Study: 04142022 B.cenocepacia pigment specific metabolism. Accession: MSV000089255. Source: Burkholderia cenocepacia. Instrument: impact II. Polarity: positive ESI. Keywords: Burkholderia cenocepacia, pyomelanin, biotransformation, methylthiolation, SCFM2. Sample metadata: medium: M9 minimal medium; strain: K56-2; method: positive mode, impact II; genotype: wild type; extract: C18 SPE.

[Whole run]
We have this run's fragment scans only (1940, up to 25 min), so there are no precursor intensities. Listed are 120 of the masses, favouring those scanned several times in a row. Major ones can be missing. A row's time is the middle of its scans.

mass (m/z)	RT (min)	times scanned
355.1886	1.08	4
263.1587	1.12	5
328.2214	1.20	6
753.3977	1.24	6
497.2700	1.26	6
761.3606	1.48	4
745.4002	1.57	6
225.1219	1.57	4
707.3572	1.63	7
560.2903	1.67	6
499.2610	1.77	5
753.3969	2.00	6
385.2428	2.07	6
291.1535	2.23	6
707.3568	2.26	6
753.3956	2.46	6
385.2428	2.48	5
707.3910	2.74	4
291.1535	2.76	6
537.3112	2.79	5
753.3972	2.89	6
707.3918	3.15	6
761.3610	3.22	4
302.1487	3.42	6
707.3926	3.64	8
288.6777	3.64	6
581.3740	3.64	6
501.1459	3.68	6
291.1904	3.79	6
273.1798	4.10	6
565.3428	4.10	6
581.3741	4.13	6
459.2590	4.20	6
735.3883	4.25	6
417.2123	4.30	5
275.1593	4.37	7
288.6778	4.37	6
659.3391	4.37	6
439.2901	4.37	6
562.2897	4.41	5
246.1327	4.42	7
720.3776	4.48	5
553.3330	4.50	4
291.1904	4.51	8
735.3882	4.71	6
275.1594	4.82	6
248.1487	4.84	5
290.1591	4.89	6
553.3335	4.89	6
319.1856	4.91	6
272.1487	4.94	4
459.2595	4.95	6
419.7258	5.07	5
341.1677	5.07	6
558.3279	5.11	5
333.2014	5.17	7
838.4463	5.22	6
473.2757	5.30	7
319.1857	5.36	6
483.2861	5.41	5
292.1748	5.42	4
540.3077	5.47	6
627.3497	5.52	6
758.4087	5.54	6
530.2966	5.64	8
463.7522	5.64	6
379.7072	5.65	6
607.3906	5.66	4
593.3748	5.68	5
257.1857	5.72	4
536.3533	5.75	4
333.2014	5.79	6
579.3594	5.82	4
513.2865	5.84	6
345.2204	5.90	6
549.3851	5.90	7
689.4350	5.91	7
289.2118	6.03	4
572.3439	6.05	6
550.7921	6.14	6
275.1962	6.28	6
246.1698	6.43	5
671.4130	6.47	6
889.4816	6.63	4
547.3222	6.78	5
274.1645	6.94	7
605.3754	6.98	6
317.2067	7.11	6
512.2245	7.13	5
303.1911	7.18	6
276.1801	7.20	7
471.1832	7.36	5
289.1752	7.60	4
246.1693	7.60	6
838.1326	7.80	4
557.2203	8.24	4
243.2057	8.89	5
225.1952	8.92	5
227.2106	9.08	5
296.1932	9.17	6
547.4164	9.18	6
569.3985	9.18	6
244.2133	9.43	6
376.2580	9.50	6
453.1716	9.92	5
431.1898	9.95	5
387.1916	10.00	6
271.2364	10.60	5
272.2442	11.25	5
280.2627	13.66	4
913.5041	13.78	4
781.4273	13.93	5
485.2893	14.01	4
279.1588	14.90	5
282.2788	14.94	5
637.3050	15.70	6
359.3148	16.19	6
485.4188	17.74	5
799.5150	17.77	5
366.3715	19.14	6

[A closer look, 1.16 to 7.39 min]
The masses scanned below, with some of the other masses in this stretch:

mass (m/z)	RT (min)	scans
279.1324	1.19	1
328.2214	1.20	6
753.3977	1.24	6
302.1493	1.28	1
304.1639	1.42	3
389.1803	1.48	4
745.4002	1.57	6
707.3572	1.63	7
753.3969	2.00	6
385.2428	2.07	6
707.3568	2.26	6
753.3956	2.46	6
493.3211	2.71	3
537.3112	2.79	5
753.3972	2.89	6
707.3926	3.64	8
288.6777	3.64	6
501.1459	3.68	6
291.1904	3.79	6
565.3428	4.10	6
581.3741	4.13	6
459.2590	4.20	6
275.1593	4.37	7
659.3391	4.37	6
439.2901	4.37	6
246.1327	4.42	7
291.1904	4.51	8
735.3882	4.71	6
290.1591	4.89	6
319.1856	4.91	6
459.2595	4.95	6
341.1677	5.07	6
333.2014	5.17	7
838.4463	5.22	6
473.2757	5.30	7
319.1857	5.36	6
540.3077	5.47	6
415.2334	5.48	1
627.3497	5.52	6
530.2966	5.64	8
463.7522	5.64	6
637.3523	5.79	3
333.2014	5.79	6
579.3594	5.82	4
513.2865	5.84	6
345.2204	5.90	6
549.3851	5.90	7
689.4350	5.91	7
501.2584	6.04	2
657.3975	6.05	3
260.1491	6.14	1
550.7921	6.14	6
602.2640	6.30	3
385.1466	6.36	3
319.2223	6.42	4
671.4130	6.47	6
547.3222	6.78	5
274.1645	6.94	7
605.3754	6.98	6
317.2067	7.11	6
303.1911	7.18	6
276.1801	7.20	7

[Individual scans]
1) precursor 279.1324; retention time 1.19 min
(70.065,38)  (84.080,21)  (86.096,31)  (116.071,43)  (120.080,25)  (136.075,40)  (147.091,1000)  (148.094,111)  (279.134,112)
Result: Precursor loses C5H8O4 to 147.091. [M+H]+ of C14H18N2O4, probably alpha-ribazole, Cc1cc2ncn(C3OC(CO)C(O)C3O)c2cc1C. Estimated probability 0.81. Likely class: Nucleoside and nucleotide analogues.
Candidates for C14H18N2O4 [M+H]+, with the chance of each: alpha-ribazole, Cc1cc2ncn(C3OC(CO)C(O)C3O)c2cc1C, p=0.81 | something else, p=0.19

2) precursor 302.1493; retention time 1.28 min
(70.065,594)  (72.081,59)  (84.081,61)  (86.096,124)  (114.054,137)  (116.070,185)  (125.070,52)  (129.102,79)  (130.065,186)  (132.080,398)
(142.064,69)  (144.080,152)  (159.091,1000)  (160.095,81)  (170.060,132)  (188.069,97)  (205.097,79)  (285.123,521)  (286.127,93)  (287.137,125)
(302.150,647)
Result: Precursor loses NH3 to 285.123. [M+H]+ of C16H19N3O3; probably trp-pro, NC(Cc1c[nH]c2ccccc12)C(=O)N1CCCC1C(=O)O or a near isomer. Estimated probability 0.82. Likely class: Carboxylic acids and derivatives.

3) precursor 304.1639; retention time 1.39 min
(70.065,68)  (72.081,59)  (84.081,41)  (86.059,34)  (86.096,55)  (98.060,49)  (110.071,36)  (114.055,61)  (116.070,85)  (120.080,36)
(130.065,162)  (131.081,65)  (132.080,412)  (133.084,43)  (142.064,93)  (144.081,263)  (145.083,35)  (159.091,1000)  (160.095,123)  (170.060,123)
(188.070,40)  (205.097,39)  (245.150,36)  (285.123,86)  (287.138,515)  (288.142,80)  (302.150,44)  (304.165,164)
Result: Precursor loses NH3 to 287.138. [M+H]+ of C16H21N3O3; probably tryptophylvaline, CC(C)C(NC(=O)C(N)Cc1c[nH]c2ccccc12)C(=O)O or a near isomer. Estimated probability 0.72. Likely class: Carboxylic acids and derivatives.

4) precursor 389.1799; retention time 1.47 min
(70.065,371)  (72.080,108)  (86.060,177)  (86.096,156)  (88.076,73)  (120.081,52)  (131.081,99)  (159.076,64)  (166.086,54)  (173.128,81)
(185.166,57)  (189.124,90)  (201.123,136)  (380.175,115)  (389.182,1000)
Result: Low-mass fragments fit 131.081 C5H11N2O2+, 86.096 C5H12N+, 86.060 C4H8NO+, 72.080 C4H10N+, 70.065 C4H8N+.

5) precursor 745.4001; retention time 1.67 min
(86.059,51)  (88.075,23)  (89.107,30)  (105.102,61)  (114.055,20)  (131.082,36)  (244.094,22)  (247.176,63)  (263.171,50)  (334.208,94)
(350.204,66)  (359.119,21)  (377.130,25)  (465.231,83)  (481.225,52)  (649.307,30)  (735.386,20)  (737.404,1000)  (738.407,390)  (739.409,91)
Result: Low-mass fragments fit 105.102 C4H13N2O+, 86.059 C4H8NO+.

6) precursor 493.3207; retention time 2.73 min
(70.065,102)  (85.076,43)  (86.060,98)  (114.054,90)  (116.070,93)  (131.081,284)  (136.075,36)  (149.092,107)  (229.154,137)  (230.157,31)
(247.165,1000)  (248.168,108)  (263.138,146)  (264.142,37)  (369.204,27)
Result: Possibly a dimer of the ion at 247.165. Low-mass fragments fit 149.092 C5H13N2O3+, 131.081 C5H11N2O2+, 116.070 C5H10NO2+, 86.060 C4H8NO+, 70.065 C4H8N+.

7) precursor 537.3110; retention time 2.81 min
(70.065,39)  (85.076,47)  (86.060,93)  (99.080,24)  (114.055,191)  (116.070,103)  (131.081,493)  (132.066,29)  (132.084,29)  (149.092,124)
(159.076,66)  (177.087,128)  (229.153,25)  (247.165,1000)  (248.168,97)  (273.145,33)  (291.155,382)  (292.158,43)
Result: Low-mass fragments fit 149.092 C5H13N2O3+, 131.081 C5H11N2O2+, 116.070 C5H10NO2+, 114.055 C5H8NO2+, 86.060 C4H8NO+. Tentative formulas, best first: C23H45N4O10+ 0.11.

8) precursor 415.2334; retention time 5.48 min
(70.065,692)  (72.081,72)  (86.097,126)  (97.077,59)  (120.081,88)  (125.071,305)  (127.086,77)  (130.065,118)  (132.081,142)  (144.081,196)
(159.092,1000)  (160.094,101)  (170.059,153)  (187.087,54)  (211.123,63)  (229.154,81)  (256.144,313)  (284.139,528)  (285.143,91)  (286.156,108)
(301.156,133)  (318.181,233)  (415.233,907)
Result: Tentatively CCC(C)C(NC(=O)C(Cc1c[nH]c2ccccc12)NC(=O)C1CCCN1)C(=O)O or a related isomer (C22H30N4O4, [M+H]+). Estimated probability 0.52. Likely class: Carboxylic acids and derivatives.
Candidates for C22H30N4O4 [M+H]+, with the chance of each: CCC(C)C(NC(=O)C(Cc1c[nH]c2ccccc12)NC(=O)C1CCCN1)C(=O)O, p=0.24 | CC(C)CC(NC(=O)C(Cc1c[nH]c2ccccc12)NC(=O)C1CCCN1)C(=O)O, p=0.12 | something else, p=0.64

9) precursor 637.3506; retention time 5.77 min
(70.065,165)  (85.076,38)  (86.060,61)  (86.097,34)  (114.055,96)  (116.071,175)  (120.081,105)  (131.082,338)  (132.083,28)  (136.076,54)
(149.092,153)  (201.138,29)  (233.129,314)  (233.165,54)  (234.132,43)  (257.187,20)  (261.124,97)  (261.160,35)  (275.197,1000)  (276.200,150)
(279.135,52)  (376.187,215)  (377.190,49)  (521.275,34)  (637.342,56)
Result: Low-mass fragments fit 120.081 C8H10N+, 116.071 C5H10NO2+, 114.055 C5H8NO2+, 86.060 C4H8NO+, 70.065 C4H8N+.

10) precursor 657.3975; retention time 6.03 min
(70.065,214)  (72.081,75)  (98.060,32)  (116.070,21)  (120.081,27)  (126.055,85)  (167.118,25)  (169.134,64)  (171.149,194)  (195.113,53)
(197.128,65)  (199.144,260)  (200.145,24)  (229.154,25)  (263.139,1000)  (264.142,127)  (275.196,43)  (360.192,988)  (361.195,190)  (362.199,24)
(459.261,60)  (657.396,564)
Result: [M+H]+ of C34H52N6O7; probably CC(C)C(N)C(=O)NC(C(=O)NC(C(=O)N1CCCC1C(=O)N1CCCC1C(=O)NC(Cc1ccccc1)C(=O)O)C(C)C)C(C)C or a near isomer. Estimated probability 0.71. Likely class: Polypeptides.

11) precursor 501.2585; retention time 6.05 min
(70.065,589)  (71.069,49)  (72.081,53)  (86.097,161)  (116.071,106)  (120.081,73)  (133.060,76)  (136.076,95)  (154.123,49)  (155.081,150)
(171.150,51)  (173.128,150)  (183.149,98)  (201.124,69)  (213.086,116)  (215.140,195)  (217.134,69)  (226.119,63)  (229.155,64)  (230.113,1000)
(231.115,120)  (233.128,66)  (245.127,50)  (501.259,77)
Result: Low-mass fragments fit 120.081 C8H10N+, 116.071 C5H10NO2+, 86.097 C5H12N+, 72.081 C4H10N+, 70.065 C4H8N+. Tentative formulas, best first: C27H37N2O7+ 0.16.

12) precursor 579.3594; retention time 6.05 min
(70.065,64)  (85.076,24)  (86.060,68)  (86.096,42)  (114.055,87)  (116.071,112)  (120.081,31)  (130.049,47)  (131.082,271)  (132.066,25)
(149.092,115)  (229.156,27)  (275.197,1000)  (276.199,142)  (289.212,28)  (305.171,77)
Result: Low-mass fragments fit 131.082 C5H11N2O2+, 116.071 C5H10NO2+, 114.055 C5H8NO2+, 86.060 C4H8NO+, 70.065 C4H8N+.

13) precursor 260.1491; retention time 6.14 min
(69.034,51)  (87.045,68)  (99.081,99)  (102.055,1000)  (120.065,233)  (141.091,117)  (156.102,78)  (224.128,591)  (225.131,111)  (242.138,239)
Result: Ion C12H22NO5+, likely [M+H]+ of C12H21NO5; structure open. Estimated probability 0.99.

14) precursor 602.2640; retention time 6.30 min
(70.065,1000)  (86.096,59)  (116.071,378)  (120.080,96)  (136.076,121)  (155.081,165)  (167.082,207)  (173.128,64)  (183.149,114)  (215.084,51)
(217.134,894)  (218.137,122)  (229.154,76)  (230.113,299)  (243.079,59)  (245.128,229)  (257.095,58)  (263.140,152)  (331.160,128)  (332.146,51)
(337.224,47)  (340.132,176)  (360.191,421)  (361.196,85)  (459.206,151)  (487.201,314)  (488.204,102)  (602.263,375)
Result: Ion C29H40N5O7S+, likely [M+H]+ of C29H39N5O7S; structure open. Estimated probability 0.97. Likely class: Polypeptides.
Candidates for C29H39N5O7S [M+H]+, with the chance of each: CSCCC(NC(=O)C1CCC(=O)N1)C(=O)N1CCCC1C(=O)NC(Cc1ccccc1)C(=O)N1CCCC1C(=O)O (in silico), p=0.17 | something else, p=0.83

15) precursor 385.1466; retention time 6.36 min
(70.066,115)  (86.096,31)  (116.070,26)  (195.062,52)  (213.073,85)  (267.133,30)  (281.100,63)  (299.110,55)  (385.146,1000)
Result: Low-mass fragments fit 116.070 C5H10NO2+, 86.096 C5H12N+, 70.066 C4H8N+.

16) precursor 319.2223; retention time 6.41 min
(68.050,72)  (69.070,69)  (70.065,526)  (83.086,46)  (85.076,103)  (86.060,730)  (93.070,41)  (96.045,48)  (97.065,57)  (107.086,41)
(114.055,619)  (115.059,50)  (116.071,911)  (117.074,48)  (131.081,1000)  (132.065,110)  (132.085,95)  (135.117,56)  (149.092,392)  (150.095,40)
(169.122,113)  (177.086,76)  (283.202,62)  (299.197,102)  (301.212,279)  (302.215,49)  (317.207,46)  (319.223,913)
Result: Ion C15H31N2O5+, likely [M+H]+ of C15H30N2O5; structure open. Estimated probability 0.91.

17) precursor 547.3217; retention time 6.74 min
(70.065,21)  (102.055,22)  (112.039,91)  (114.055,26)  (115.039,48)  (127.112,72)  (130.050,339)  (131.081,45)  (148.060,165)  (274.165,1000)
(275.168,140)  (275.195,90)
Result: Ion formula probably C26H47N2O10+. Estimated probability 0.83.

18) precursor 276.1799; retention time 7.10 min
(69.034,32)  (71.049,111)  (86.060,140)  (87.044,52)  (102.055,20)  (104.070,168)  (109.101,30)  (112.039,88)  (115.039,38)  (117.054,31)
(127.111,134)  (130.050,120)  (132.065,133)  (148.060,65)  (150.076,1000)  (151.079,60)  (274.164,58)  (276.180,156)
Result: Ion formula probably C13H26NO5+. Estimated probability 0.82.

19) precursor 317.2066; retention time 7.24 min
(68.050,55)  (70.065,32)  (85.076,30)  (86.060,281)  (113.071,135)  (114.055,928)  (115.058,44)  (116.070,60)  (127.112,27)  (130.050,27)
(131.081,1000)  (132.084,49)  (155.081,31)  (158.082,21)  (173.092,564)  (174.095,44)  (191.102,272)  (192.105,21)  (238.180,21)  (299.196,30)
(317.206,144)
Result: Ion formula probably C15H29N2O5+. Estimated probability 0.87. Likely class: Carboxylic acids and derivatives.

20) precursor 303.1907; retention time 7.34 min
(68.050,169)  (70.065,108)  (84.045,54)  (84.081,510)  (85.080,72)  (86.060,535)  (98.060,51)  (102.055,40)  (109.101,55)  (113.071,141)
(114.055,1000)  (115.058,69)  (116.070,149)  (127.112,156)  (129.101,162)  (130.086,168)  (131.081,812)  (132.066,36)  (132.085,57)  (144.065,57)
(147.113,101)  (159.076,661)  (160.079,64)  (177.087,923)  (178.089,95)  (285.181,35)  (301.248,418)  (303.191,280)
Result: Ion C14H27N2O5+, likely [M+H]+ of C14H26N2O5; structure open. Estimated probability 0.84. Likely class: Carboxylic acids and derivatives.

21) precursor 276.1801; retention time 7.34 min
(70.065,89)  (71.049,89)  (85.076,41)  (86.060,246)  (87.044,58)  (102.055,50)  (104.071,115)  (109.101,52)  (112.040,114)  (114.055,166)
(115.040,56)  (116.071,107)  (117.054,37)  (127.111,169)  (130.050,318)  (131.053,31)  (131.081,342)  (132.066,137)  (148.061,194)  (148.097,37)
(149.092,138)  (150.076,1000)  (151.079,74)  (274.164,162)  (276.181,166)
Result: Ion formula probably C13H26NO5+. Estimated probability 0.82.

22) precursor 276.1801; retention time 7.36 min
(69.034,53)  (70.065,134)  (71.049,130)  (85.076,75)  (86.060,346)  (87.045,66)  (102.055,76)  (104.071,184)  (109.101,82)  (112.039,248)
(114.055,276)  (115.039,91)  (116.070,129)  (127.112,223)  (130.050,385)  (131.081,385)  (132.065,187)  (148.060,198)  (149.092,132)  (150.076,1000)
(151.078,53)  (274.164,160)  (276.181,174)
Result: Ion formula probably C13H26NO5+. Estimated probability 0.82.

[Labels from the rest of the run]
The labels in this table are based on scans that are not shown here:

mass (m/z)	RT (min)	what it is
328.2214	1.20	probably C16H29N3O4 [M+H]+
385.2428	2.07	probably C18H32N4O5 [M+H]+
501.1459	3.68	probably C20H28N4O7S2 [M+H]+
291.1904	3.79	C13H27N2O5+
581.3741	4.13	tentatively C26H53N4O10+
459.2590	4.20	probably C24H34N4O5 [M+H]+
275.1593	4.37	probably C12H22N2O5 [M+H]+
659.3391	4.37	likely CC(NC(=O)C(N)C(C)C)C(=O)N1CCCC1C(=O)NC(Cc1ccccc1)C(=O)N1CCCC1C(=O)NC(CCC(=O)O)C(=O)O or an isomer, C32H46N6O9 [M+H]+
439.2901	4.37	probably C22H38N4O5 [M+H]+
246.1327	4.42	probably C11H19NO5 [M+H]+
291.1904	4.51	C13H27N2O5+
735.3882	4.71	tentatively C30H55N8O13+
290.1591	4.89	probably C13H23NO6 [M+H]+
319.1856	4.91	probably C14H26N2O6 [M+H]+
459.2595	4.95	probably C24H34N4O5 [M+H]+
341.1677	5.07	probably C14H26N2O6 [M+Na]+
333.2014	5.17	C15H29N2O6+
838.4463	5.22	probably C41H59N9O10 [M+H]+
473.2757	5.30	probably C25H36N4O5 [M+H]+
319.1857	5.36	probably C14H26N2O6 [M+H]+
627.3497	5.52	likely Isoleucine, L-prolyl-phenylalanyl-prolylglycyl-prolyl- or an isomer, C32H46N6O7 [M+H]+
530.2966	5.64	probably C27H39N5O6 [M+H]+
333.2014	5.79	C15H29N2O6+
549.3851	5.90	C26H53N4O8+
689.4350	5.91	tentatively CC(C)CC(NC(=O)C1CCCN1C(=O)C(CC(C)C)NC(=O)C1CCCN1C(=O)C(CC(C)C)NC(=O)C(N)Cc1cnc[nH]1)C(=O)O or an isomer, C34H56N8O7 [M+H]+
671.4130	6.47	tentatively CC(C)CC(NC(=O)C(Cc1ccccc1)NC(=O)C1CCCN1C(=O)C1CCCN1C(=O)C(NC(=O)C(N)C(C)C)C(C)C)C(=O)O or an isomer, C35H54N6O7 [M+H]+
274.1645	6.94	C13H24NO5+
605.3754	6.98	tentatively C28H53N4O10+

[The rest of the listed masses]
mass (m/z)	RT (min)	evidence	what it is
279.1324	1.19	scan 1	likely alpha-ribazole, C14H18N2O4 [M+H]+
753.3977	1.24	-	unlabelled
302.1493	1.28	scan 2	likely trp-pro or an isomer, C16H19N3O3 [M+H]+
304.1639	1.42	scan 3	likely tryptophylvaline or an isomer, C16H21N3O3 [M+H]+
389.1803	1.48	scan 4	unlabelled
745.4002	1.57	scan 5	unlabelled
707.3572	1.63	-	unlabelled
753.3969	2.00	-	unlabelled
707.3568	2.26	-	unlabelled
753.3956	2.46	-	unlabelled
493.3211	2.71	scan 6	unlabelled
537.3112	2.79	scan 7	unlabelled
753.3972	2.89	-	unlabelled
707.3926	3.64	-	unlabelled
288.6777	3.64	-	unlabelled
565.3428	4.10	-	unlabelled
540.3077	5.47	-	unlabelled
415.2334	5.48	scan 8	tentatively CCC(C)C(NC(=O)C(Cc1c[nH]c2ccccc12)NC(=O)C1CCCN1)C(=O)O or an isomer, C22H30N4O4 [M+H]+
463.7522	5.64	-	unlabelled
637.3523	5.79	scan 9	unlabelled
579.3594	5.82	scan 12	unlabelled
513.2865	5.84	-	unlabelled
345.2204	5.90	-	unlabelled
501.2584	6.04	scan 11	unlabelled
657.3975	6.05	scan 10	likely CC(C)C(N)C(=O)NC(C(=O)NC(C(=O)N1CCCC1C(=O)N1CCCC1C(=O)NC(Cc1ccccc1)C(=O)O)C(C)C)C(C)C or an isomer, C34H52N6O7 [M+H]+
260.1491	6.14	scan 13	probably C12H21NO5 [M+H]+
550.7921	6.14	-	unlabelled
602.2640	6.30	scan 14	probably C29H39N5O7S [M+H]+
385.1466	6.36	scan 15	unlabelled
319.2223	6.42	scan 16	probably C15H30N2O5 [M+H]+
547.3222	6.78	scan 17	tentatively C26H47N2O10+
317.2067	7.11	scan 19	tentatively C15H29N2O5+
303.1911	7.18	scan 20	probably C14H26N2O5 [M+H]+
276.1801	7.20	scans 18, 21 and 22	tentatively C13H26NO5+